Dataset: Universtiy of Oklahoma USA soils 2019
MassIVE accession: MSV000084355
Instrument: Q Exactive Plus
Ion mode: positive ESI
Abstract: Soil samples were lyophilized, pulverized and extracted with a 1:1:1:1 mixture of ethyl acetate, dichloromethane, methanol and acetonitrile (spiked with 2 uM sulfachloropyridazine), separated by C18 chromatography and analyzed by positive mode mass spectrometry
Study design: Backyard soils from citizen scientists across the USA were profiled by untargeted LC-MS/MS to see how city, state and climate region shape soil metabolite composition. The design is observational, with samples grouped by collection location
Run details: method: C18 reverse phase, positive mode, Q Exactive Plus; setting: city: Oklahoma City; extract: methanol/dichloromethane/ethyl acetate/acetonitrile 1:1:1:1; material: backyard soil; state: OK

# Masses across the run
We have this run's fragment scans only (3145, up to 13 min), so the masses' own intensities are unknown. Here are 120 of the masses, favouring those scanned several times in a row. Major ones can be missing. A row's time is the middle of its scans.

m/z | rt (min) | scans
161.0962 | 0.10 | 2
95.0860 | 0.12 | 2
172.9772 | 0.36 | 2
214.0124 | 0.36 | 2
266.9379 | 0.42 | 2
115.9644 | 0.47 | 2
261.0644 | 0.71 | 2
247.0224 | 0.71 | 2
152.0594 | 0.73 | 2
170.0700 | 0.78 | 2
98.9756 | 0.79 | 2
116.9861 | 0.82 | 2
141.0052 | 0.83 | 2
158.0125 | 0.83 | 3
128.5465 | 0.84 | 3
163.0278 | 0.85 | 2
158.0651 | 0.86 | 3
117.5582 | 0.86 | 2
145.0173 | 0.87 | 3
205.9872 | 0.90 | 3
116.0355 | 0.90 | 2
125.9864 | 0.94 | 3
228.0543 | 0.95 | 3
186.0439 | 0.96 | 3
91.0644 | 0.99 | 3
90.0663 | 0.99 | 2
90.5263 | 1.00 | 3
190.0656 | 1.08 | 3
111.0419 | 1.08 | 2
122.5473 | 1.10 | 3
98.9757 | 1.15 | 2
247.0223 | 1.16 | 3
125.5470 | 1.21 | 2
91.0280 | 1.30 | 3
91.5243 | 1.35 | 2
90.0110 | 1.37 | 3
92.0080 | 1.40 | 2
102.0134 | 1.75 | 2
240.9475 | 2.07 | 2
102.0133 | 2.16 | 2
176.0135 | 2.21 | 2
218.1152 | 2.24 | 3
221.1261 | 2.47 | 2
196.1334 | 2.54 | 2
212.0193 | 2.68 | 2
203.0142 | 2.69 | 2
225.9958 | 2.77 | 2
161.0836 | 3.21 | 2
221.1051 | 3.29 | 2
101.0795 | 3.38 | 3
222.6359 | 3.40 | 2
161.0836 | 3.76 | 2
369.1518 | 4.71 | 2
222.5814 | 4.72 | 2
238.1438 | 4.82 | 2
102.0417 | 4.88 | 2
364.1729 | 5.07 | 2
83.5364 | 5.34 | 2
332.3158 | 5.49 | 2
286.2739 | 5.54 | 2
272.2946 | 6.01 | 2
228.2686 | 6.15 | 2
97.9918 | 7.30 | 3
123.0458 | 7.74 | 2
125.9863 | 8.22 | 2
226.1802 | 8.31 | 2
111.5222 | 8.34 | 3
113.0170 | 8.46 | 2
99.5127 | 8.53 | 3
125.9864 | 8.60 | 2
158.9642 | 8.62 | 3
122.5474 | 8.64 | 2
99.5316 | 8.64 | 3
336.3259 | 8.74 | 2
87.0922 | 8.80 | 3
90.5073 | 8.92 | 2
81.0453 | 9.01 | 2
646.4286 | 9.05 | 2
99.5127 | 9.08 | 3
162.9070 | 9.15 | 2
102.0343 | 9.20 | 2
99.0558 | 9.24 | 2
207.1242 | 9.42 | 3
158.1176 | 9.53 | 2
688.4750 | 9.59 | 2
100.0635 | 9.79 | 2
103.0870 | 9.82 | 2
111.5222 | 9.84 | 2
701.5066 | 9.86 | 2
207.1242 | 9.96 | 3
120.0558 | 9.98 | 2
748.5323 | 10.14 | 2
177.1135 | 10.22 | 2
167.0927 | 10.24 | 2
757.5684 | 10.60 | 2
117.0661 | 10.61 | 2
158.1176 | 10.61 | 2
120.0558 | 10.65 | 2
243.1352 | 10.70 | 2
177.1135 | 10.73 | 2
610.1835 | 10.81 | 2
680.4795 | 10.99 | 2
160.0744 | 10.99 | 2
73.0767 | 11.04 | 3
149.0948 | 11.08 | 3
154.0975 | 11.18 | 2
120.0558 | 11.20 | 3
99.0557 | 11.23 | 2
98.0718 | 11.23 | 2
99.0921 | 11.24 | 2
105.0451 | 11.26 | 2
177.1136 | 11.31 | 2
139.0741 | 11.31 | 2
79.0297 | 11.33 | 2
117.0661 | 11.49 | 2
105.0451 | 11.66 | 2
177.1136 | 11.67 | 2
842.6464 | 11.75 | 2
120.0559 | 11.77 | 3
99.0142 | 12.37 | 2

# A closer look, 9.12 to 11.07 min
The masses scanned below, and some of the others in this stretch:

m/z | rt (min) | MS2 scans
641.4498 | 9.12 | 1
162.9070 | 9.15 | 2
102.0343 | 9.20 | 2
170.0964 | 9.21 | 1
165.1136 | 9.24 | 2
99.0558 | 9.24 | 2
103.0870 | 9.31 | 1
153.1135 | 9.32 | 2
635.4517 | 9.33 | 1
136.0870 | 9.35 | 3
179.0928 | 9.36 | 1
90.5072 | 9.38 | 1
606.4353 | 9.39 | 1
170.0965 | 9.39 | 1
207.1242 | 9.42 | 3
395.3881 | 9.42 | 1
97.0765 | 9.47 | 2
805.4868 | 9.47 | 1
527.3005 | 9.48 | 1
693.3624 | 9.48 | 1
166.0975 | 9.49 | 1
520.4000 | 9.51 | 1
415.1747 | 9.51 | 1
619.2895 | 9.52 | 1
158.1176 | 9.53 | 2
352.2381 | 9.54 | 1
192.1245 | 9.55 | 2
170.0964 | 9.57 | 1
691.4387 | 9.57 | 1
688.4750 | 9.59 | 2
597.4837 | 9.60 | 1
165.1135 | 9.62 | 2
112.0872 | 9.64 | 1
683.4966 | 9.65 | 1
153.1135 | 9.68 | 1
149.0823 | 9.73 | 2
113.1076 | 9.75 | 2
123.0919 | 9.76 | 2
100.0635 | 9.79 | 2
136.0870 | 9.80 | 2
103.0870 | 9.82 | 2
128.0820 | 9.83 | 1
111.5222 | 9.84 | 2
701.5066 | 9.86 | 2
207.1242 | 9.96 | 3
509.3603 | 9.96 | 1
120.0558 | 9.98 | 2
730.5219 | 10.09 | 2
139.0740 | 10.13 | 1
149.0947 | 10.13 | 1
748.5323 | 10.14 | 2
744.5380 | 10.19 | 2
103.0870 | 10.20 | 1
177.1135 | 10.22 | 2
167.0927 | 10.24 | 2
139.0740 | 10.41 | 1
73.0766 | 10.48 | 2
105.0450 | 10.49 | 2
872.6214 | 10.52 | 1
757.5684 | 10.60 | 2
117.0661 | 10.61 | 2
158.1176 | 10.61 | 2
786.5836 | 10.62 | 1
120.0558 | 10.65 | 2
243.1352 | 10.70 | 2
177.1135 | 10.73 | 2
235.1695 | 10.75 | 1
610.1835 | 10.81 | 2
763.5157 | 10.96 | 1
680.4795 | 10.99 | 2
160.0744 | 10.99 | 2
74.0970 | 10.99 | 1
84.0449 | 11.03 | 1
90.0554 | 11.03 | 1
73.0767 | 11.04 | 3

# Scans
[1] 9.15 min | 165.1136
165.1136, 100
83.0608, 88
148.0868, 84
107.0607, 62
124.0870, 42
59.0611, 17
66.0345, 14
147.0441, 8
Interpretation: Composition C8H13N4+; not identified further. Estimated probability 1.00.
Fragment ions:
165.1136: C8H13N4+ precursor
148.0868: C8H10N3+ (loss of NH3)
124.0870: C6H10N3+ (loss of C2H3N)
107.0607: C6H7N2+ (loss of C2H6N2)
83.0608: C4H7N2+ (loss of C4H6N2)
66.0345: C4H4N+ (loss of C4H9N3)
59.0611: C2H7N2+

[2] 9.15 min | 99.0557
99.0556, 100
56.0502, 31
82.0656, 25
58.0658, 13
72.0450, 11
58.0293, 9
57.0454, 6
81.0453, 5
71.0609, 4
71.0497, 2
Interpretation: Likely formula C4H6N2O ([M+H]+, ion C4H7N2O+). Estimated probability 0.91.
Fragment ions:
99.0556: C4H7N2O+ precursor
81.0453: C4H5N2+ (loss of H2O)
72.0450: C3H6NO+ (loss of HCN)
71.0609: C3H7N2+ (loss of CO)
58.0293: C2H4NO+ (loss of C2H3N)
57.0454: C2H5N2+ (loss of C2H2O)
56.0502: C3H6N+ (loss of HNCO)

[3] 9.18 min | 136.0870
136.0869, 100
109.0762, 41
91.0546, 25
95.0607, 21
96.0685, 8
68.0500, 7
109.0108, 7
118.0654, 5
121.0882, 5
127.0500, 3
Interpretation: Composition C7H10N3+; not identified further. Estimated probability 1.00.
Fragment ions:
136.0869: C7H10N3+ precursor
109.0762: C6H9N2+ (loss of HCN)
95.0607: C5H7N2+ (loss of C2H3N)
68.0500: C4H6N+ (loss of C3H4N2)

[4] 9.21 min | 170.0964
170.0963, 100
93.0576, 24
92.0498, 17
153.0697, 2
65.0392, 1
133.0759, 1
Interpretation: Composition C12H12N+; not identified further. Estimated probability 1.00.
Fragment ions:
170.0963: C12H12N+ precursor
153.0697: C12H9+ (loss of NH3)
93.0576: C6H7N+•
92.0498: C6H6N+ (loss of C6H6)
65.0392: C5H5+

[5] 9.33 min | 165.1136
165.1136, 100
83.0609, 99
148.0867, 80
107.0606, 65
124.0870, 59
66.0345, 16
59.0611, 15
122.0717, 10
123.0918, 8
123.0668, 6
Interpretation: Composition C8H13N4+; not identified further. Estimated probability 1.00.
Fragment ions:
165.1136: C8H13N4+ precursor
148.0867: C8H10N3+ (loss of NH3)
124.0870: C6H10N3+ (loss of C2H3N)
123.0918: C7H11N2+ (loss of CH2N2)
123.0668: C5H7N4+ (loss of C3H6)
122.0717: C6H8N3+ (loss of C2H5N)
107.0606: C6H7N2+ (loss of C2H6N2)
83.0609: C4H7N2+ (loss of C4H6N2)
66.0345: C4H4N+ (loss of C4H9N3)
59.0611: C2H7N2+

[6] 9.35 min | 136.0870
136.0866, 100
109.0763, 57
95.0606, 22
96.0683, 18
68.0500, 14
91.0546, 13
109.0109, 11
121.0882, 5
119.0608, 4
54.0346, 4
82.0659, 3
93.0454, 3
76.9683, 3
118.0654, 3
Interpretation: Composition C7H10N3+; not identified further. Estimated probability 1.00.
Fragment ions:
136.0866: C7H10N3+ precursor
119.0608: C7H7N2+ (loss of NH3)
109.0763: C6H9N2+ (loss of HCN)
95.0606: C5H7N2+ (loss of C2H3N)
93.0454: C5H5N2+ (loss of C2H5N)
82.0659: C5H8N+ (loss of C2H2N2)
68.0500: C4H6N+ (loss of C3H4N2)
54.0346: C3H4N+ (loss of C4H6N2)

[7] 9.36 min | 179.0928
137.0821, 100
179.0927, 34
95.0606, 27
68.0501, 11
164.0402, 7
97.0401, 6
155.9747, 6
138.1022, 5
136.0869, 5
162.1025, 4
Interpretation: Composition C8H11N4O+; not identified further. Estimated probability 1.00.
Fragment ions:
179.0927: C8H11N4O+ precursor
137.0821: C6H9N4+ (loss of C2H2O)
136.0869: C7H10N3+ (loss of HNCO)
97.0401: C4H5N2O+ (loss of C4H6N2)
95.0606: C5H7N2+ (loss of C3H4N2O)
68.0501: C4H6N+

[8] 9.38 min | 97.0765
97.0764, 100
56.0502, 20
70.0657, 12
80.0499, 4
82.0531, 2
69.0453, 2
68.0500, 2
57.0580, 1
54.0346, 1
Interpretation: Composition C5H9N2+; not identified further. Estimated probability 1.00.
Fragment ions:
97.0764: C5H9N2+ precursor
80.0499: C5H6N+ (loss of NH3)
70.0657: C4H8N+ (loss of HCN)
69.0453: C3H5N2+ (loss of C2H4)
68.0500: C4H6N+ (loss of CH3N)
56.0502: C3H6N+ (loss of C2H3N)
54.0346: C3H4N+ (loss of C2H5N)

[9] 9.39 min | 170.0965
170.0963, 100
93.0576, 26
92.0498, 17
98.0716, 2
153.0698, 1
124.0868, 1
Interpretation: Composition C12H12N+; not identified further. Estimated probability 1.00.
Fragment ions:
170.0963: C12H12N+ precursor
153.0698: C12H9+ (loss of NH3)
93.0576: C6H7N+•
92.0498: C6H6N+ (loss of C6H6)

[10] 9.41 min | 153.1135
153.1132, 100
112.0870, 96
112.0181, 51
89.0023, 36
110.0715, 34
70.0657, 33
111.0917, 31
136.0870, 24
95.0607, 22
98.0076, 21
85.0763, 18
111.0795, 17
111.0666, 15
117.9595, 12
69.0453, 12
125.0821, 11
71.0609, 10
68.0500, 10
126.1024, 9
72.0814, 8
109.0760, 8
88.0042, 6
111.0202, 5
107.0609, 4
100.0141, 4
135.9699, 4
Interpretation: Composition C7H13N4+; not identified further. Estimated probability 0.97.
Fragment ions:
153.1132: C7H13N4+ precursor
136.0870: C7H10N3+ (loss of NH3)
126.1024: C6H12N3+ (loss of HCN)
125.0821: C5H9N4+ (loss of C2H4)
112.0870: C5H10N3+ (loss of C2H3N)
111.0917: C6H11N2+ (loss of CH2N2)
111.0666: C4H7N4+ (loss of C3H6)
110.0715: C5H8N3+ (loss of C2H5N)
109.0760: C6H9N2+ (loss of CH4N2)
107.0609: C6H7N2+ (loss of CH6N2)
95.0607: C5H7N2+ (loss of C2H6N2)
85.0763: C4H9N2+ (loss of C3H4N2)
72.0814: C4H10N+ (loss of C3H3N3)
71.0609: C3H7N2+ (loss of C4H6N2)
70.0657: C4H8N+ (loss of C3H5N3)
69.0453: C3H5N2+ (loss of C4H8N2)
68.0500: C4H6N+ (loss of C3H7N3)

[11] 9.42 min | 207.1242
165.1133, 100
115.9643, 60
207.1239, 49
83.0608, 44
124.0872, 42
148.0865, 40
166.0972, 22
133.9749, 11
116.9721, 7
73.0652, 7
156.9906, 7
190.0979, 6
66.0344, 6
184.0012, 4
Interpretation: Composition C10H15N4O+; not identified further. Estimated probability 0.95.
Fragment ions:
207.1239: C10H15N4O+ precursor
190.0979: C10H12N3O+ (loss of NH3)
166.0972: C8H12N3O+ (loss of C2H3N)
165.1133: C8H13N4+ (loss of C2H2O)
148.0865: C8H10N3+ (loss of C2H5NO)
124.0872: C6H10N3+ (loss of C4H5NO)
83.0608: C4H7N2+
73.0652: C4H9O+
66.0344: C4H4N+

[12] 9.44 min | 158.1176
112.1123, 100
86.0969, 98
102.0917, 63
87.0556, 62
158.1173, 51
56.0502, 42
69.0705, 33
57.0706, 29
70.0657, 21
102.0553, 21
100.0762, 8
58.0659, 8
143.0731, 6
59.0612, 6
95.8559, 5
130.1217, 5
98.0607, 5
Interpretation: Likely formula C8H15NO2 ([M+H]+, ion C8H16NO2+). Estimated probability 0.93.
Fragment ions:
158.1173: C8H16NO2+ precursor
112.1123: C7H14N+ (loss of CH2O2)
102.0917: C5H12NO+ (loss of C3H4O)
102.0553: C4H8NO2+ (loss of C4H8)
100.0762: C5H10NO+ (loss of C3H6O)
98.0607: C5H8NO+ (loss of C3H8O)
86.0969: C5H12N+ (loss of C3H4O2)
70.0657: C4H8N+ (loss of C4H8O2)
69.0705: C5H9+ (loss of C3H7NO2)
58.0659: C3H8N+
57.0706: C4H9+
56.0502: C3H6N+

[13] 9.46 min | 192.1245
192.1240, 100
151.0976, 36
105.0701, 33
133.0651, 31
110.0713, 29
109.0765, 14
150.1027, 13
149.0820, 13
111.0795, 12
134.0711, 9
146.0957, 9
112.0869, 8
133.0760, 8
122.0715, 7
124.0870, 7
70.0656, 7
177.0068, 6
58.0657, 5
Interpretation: Composition C9H14N5+; not identified further. Estimated probability 0.93.
Fragment ions:
192.1240: C9H14N5+ precursor
151.0976: C7H11N4+ (loss of C2H3N)
150.1027: C8H12N3+ (loss of CH2N2)
149.0820: C7H9N4+ (loss of C2H5N)
133.0760: C8H9N2+ (loss of CH5N3)
124.0870: C6H10N3+ (loss of C3H4N2)
122.0715: C6H8N3+ (loss of C3H6N2)
112.0869: C5H10N3+ (loss of C4H4N2)
110.0713: C5H8N3+ (loss of C4H6N2)
109.0765: C6H9N2+ (loss of C3H5N3)
70.0656: C4H8N+
58.0657: C3H8N+

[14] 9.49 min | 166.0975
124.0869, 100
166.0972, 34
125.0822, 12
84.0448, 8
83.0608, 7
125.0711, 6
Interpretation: Likely formula C8H11N3O ([M+H]+, ion C8H12N3O+). Estimated probability 0.88.
Fragment ions:
166.0972: C8H12N3O+ precursor
125.0711: C6H9N2O+ (loss of C2H3N)
124.0869: C6H10N3+ (loss of C2H2O)
84.0448: C4H6NO+ (loss of C4H6N2)
83.0608: C4H7N2+ (loss of C4H5NO)
Ranked candidates for C8H11N3O [M+H]+:
N-(2,5-dimethylpyrimidin-4-yl)acetamide, CC(=O)Nc1nc(C)ncc1C (in silico): 0.09
CC(=O)Nc1cnc(C)nc1C (in silico): 0.04
CC(=O)Nc1nc(C)cnc1C (in silico): 0.04
other: 0.83

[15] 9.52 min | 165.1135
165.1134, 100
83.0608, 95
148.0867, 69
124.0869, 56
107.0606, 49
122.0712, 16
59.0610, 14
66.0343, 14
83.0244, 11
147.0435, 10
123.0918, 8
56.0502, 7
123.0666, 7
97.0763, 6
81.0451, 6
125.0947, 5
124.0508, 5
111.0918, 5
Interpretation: Composition C8H13N4+; not identified further. Estimated probability 1.00.
Fragment ions:
165.1134: C8H13N4+ precursor
148.0867: C8H10N3+ (loss of NH3)
124.0869: C6H10N3+ (loss of C2H3N)
123.0918: C7H11N2+ (loss of CH2N2)
123.0666: C5H7N4+ (loss of C3H6)
122.0712: C6H8N3+ (loss of C2H5N)
111.0918: C6H11N2+ (loss of C2H2N2)
107.0606: C6H7N2+ (loss of C2H6N2)
97.0763: C5H9N2+ (loss of C3H4N2)
83.0608: C4H7N2+ (loss of C4H6N2)
81.0451: C4H5N2+ (loss of C4H8N2)
66.0343: C4H4N+ (loss of C4H9N3)
59.0610: C2H7N2+
56.0502: C3H6N+

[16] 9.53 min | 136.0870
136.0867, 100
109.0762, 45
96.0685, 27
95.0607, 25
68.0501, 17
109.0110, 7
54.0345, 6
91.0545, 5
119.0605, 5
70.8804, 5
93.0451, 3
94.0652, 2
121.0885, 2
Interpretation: Composition C7H10N3+; not identified further. Estimated probability 1.00.
Fragment ions:
136.0867: C7H10N3+ precursor
119.0605: C7H7N2+ (loss of NH3)
109.0762: C6H9N2+ (loss of HCN)
95.0607: C5H7N2+ (loss of C2H3N)
94.0652: C6H8N+ (loss of CH2N2)
93.0451: C5H5N2+ (loss of C2H5N)
68.0501: C4H6N+ (loss of C3H4N2)
54.0345: C3H4N+ (loss of C4H6N2)

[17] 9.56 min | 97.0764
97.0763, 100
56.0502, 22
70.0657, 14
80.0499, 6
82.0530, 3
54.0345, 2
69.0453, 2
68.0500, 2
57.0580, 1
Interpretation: Composition C5H9N2+; not identified further. Estimated probability 1.00.
Fragment ions:
97.0763: C5H9N2+ precursor
80.0499: C5H6N+ (loss of NH3)
70.0657: C4H8N+ (loss of HCN)
69.0453: C3H5N2+ (loss of C2H4)
68.0500: C4H6N+ (loss of CH3N)
56.0502: C3H6N+ (loss of C2H3N)
54.0345: C3H4N+ (loss of C2H5N)

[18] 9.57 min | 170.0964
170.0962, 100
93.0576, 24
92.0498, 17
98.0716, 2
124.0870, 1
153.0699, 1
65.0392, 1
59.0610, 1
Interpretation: Composition C12H12N+; not identified further. Estimated probability 1.00. Likely class: Benzene and substituted derivatives.
Fragment ions:
170.0962: C12H12N+ precursor
153.0699: C12H9+ (loss of NH3)
93.0576: C6H7N+•
92.0498: C6H6N+ (loss of C6H6)
65.0392: C5H5+

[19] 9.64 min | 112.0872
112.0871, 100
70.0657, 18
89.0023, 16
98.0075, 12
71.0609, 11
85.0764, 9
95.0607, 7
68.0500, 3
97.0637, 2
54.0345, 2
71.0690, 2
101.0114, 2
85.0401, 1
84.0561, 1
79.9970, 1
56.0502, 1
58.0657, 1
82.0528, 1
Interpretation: Composition C5H10N3+; not identified further. Estimated probability 1.00.
Fragment ions:
112.0871: C5H10N3+ precursor
95.0607: C5H7N2+ (loss of NH3)
85.0764: C4H9N2+ (loss of HCN)
84.0561: C3H6N3+ (loss of C2H4)
71.0609: C3H7N2+ (loss of C2H3N)
70.0657: C4H8N+ (loss of CH2N2)
68.0500: C4H6N+ (loss of CH4N2)
58.0657: C3H8N+ (loss of C2H2N2)
56.0502: C3H6N+ (loss of C2H4N2)
54.0345: C3H4N+ (loss of C2H6N2)

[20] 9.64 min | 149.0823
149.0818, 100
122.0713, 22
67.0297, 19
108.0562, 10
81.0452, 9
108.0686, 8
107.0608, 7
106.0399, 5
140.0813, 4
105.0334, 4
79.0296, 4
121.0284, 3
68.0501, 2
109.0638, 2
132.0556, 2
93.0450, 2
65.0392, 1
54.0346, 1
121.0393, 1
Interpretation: Composition C7H9N4+; not identified further. Estimated probability 1.00.
Fragment ions:
149.0818: C7H9N4+ precursor
132.0556: C7H6N3+ (loss of NH3)
122.0713: C6H8N3+ (loss of HCN)
108.0686: C6H8N2+•
108.0562: C5H6N3+ (loss of C2H3N)
107.0608: C6H7N2+ (loss of CH2N2)
106.0399: C5H4N3+ (loss of C2H5N)
105.0334: C5H3N3+•
93.0450: C5H5N2+ (loss of C2H4N2)
81.0452: C4H5N2+ (loss of C3H4N2)
79.0296: C4H3N2+ (loss of C3H6N2)
68.0501: C4H6N+ (loss of C3H3N3)
67.0297: C3H3N2+ (loss of C4H6N2)
65.0392: C5H5+ (loss of C2H4N4)
54.0346: C3H4N+ (loss of C4H5N3)

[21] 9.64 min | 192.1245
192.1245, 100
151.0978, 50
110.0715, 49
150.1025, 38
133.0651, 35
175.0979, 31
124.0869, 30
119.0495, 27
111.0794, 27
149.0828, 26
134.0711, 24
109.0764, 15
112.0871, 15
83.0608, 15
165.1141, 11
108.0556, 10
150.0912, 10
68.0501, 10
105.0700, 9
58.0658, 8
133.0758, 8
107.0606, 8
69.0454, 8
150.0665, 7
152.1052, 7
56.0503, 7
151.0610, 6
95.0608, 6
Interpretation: Composition C9H14N5+; not identified further. Estimated probability 1.00.
Fragment ions:
192.1245: C9H14N5+ precursor
175.0979: C9H11N4+ (loss of NH3)
165.1141: C8H13N4+ (loss of HCN)
151.0978: C7H11N4+ (loss of C2H3N)
150.1025: C8H12N3+ (loss of CH2N2)
150.0912: C7H10N4+•
149.0828: C7H9N4+ (loss of C2H5N)
134.0711: C7H8N3+ (loss of C2H6N2)
133.0758: C8H9N2+ (loss of CH5N3)
124.0869: C6H10N3+ (loss of C3H4N2)
112.0871: C5H10N3+ (loss of C4H4N2)
110.0715: C5H8N3+ (loss of C4H6N2)
109.0764: C6H9N2+ (loss of C3H5N3)
108.0556: C5H6N3+ (loss of C4H8N2)
107.0606: C6H7N2+ (loss of C3H7N3)
95.0608: C5H7N2+ (loss of C4H7N3)
83.0608: C4H7N2+
69.0454: C3H5N2+
68.0501: C4H6N+
58.0658: C3H8N+
56.0503: C3H6N+

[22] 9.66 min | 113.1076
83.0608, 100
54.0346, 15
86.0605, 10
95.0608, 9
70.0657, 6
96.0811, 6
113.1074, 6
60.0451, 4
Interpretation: Composition C6H13N2+; not identified further. Estimated probability 0.98.
Fragment ions:
113.1074: C6H13N2+ precursor
96.0811: C6H10N+ (loss of NH3)
83.0608: C4H7N2+ (loss of C2H6)
70.0657: C4H8N+ (loss of C2H5N)
54.0346: C3H4N+ (loss of C3H9N)

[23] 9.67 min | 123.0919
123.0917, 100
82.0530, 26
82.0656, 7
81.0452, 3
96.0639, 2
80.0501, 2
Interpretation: Composition C7H11N2+; not identified further. Estimated probability 1.00.
Fragment ions:
123.0917: C7H11N2+ precursor
82.0656: C5H8N+ (loss of C2H3N)
81.0452: C4H5N2+ (loss of C3H6)
80.0501: C5H6N+ (loss of C2H5N)

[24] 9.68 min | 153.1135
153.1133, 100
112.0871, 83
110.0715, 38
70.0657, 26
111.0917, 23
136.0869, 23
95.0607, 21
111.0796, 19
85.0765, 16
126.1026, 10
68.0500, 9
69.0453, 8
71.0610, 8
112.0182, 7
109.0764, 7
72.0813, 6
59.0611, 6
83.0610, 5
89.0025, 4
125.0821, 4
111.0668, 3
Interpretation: Composition C7H13N4+; not identified further. Estimated probability 1.00.
Fragment ions:
153.1133: C7H13N4+ precursor
136.0869: C7H10N3+ (loss of NH3)
126.1026: C6H12N3+ (loss of HCN)
125.0821: C5H9N4+ (loss of C2H4)
112.0871: C5H10N3+ (loss of C2H3N)
111.0917: C6H11N2+ (loss of CH2N2)
111.0668: C4H7N4+ (loss of C3H6)
110.0715: C5H8N3+ (loss of C2H5N)
109.0764: C6H9N2+ (loss of CH4N2)
95.0607: C5H7N2+ (loss of C2H6N2)
85.0765: C4H9N2+ (loss of C3H4N2)
83.0610: C4H7N2+ (loss of C3H6N2)
72.0813: C4H10N+ (loss of C3H3N3)
71.0610: C3H7N2+ (loss of C4H6N2)
70.0657: C4H8N+ (loss of C3H5N3)
69.0453: C3H5N2+ (loss of C4H8N2)
68.0500: C4H6N+ (loss of C3H7N3)
59.0611: C2H7N2+ (loss of C5H6N2)

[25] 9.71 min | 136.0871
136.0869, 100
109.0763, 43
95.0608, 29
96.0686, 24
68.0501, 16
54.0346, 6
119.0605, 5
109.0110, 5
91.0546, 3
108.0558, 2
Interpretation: Composition C7H10N3+; not identified further. Estimated probability 1.00.
Fragment ions:
136.0869: C7H10N3+ precursor
119.0605: C7H7N2+ (loss of NH3)
109.0763: C6H9N2+ (loss of HCN)
108.0558: C5H6N3+ (loss of C2H4)
95.0608: C5H7N2+ (loss of C2H3N)
68.0501: C4H6N+ (loss of C3H4N2)
54.0346: C3H4N+ (loss of C4H6N2)

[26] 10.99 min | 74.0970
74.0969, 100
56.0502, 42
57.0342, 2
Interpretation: Tentative composition C4H12N+.

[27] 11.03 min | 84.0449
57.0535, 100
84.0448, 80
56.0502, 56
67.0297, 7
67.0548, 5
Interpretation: Tentative composition C4H6NO+. The call may need more than this one scan.

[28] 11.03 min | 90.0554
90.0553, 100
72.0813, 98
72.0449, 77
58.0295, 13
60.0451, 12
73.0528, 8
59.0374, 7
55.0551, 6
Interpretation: Likely formula C3H7NO2 ([M+H]+, ion C3H8NO2+). Estimated probability 0.77.
Fragment ions:
90.0553: C3H8NO2+ precursor
72.0449: C3H6NO+ (loss of H2O)
60.0451: C2H6NO+ (loss of CH2O)
58.0295: C2H4NO+ (loss of CH4O)
Ranked candidates for C3H7NO2 [M+H]+:
N-(hydroxymethyl)acetamide, CC(=O)NCO: 0.06
N-Hydroxymethyl-N-methylformamide, CN(C=O)CO: 0.06
methoxyacetamide, COCC(N)=O: 0.04
N-(methoxymethyl)formamide, COCNC=O: 0.03
other: 0.81

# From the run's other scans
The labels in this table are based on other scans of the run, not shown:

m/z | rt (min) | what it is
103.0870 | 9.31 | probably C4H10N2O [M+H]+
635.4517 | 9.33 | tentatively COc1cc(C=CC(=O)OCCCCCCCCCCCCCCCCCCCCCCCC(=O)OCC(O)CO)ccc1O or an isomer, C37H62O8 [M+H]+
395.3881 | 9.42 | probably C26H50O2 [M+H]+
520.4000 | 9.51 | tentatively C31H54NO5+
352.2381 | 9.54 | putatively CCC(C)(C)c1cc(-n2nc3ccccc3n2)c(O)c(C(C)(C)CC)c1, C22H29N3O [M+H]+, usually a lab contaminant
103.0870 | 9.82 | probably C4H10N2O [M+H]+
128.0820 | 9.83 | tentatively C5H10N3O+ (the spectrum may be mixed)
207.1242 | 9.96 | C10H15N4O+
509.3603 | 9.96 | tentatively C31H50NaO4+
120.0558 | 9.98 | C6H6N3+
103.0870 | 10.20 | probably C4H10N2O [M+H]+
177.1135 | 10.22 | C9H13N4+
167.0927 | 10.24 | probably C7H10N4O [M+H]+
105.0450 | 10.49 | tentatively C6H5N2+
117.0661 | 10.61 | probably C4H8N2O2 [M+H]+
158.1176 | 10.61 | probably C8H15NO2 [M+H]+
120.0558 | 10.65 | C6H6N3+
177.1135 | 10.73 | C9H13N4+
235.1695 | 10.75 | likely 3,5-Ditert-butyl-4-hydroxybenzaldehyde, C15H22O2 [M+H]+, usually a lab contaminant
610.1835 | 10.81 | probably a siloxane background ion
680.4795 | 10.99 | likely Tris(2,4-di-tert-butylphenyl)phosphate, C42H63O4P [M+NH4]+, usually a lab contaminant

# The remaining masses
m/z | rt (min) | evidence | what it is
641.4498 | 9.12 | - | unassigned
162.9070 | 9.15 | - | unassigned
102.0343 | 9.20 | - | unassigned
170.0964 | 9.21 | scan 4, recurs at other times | C12H12N+ (perhaps background, or a peak's tail)
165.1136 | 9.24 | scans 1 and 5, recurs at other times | C8H13N4+ (perhaps background, or a peak's tail)
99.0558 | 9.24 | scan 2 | probably C4H6N2O [M+H]+
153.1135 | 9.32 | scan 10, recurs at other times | C7H13N4+ (perhaps background, or a peak's tail)
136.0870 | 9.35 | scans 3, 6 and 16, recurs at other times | C7H10N3+ (perhaps background, or a peak's tail)
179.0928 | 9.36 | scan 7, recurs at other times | C8H11N4O+ (perhaps background, or a peak's tail)
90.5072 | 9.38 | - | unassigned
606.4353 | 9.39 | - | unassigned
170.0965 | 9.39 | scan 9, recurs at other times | C12H12N+ (perhaps background, or a peak's tail)
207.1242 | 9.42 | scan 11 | C10H15N4O+
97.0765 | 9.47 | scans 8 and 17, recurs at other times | C5H9N2+ (perhaps background, or a peak's tail)
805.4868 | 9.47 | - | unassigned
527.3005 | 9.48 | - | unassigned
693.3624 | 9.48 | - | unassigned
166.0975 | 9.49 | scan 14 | probably C8H11N3O [M+H]+
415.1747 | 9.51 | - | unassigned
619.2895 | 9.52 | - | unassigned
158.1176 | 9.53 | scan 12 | probably C8H15NO2 [M+H]+
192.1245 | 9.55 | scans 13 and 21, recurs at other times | C9H14N5+ (perhaps background, or a peak's tail)
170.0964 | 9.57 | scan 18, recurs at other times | C12H12N+ (perhaps background, or a peak's tail)
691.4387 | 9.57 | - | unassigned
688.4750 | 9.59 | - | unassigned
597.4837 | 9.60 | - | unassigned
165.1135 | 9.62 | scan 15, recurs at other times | C8H13N4+ (perhaps background, or a peak's tail)
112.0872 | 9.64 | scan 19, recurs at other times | C5H10N3+ (perhaps background, or a peak's tail)
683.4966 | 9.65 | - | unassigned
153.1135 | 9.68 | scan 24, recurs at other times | C7H13N4+ (perhaps background, or a peak's tail)
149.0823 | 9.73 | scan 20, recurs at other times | C7H9N4+ (perhaps background, or a peak's tail)
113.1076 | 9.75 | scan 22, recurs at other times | C6H13N2+ (perhaps background, or a peak's tail)
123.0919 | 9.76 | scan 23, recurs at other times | C7H11N2+ (perhaps background, or a peak's tail)
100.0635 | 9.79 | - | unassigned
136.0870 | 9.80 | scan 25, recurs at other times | C7H10N3+ (perhaps background, or a peak's tail)
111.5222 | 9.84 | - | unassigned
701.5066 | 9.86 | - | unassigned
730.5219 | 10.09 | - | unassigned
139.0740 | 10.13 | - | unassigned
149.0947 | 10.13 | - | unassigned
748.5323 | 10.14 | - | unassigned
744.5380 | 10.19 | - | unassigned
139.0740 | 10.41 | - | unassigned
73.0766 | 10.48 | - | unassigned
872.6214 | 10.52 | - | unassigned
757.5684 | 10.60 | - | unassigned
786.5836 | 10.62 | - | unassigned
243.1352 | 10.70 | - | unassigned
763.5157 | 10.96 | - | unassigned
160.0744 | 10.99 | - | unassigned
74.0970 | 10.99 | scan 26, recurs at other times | tentatively C4H12N+ (perhaps background, or a peak's tail)
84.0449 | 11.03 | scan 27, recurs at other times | tentatively C4H6NO+ (perhaps background, or a peak's tail)
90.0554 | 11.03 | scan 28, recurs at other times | probably C3H7NO2 [M+H]+ (perhaps background, or a peak's tail)
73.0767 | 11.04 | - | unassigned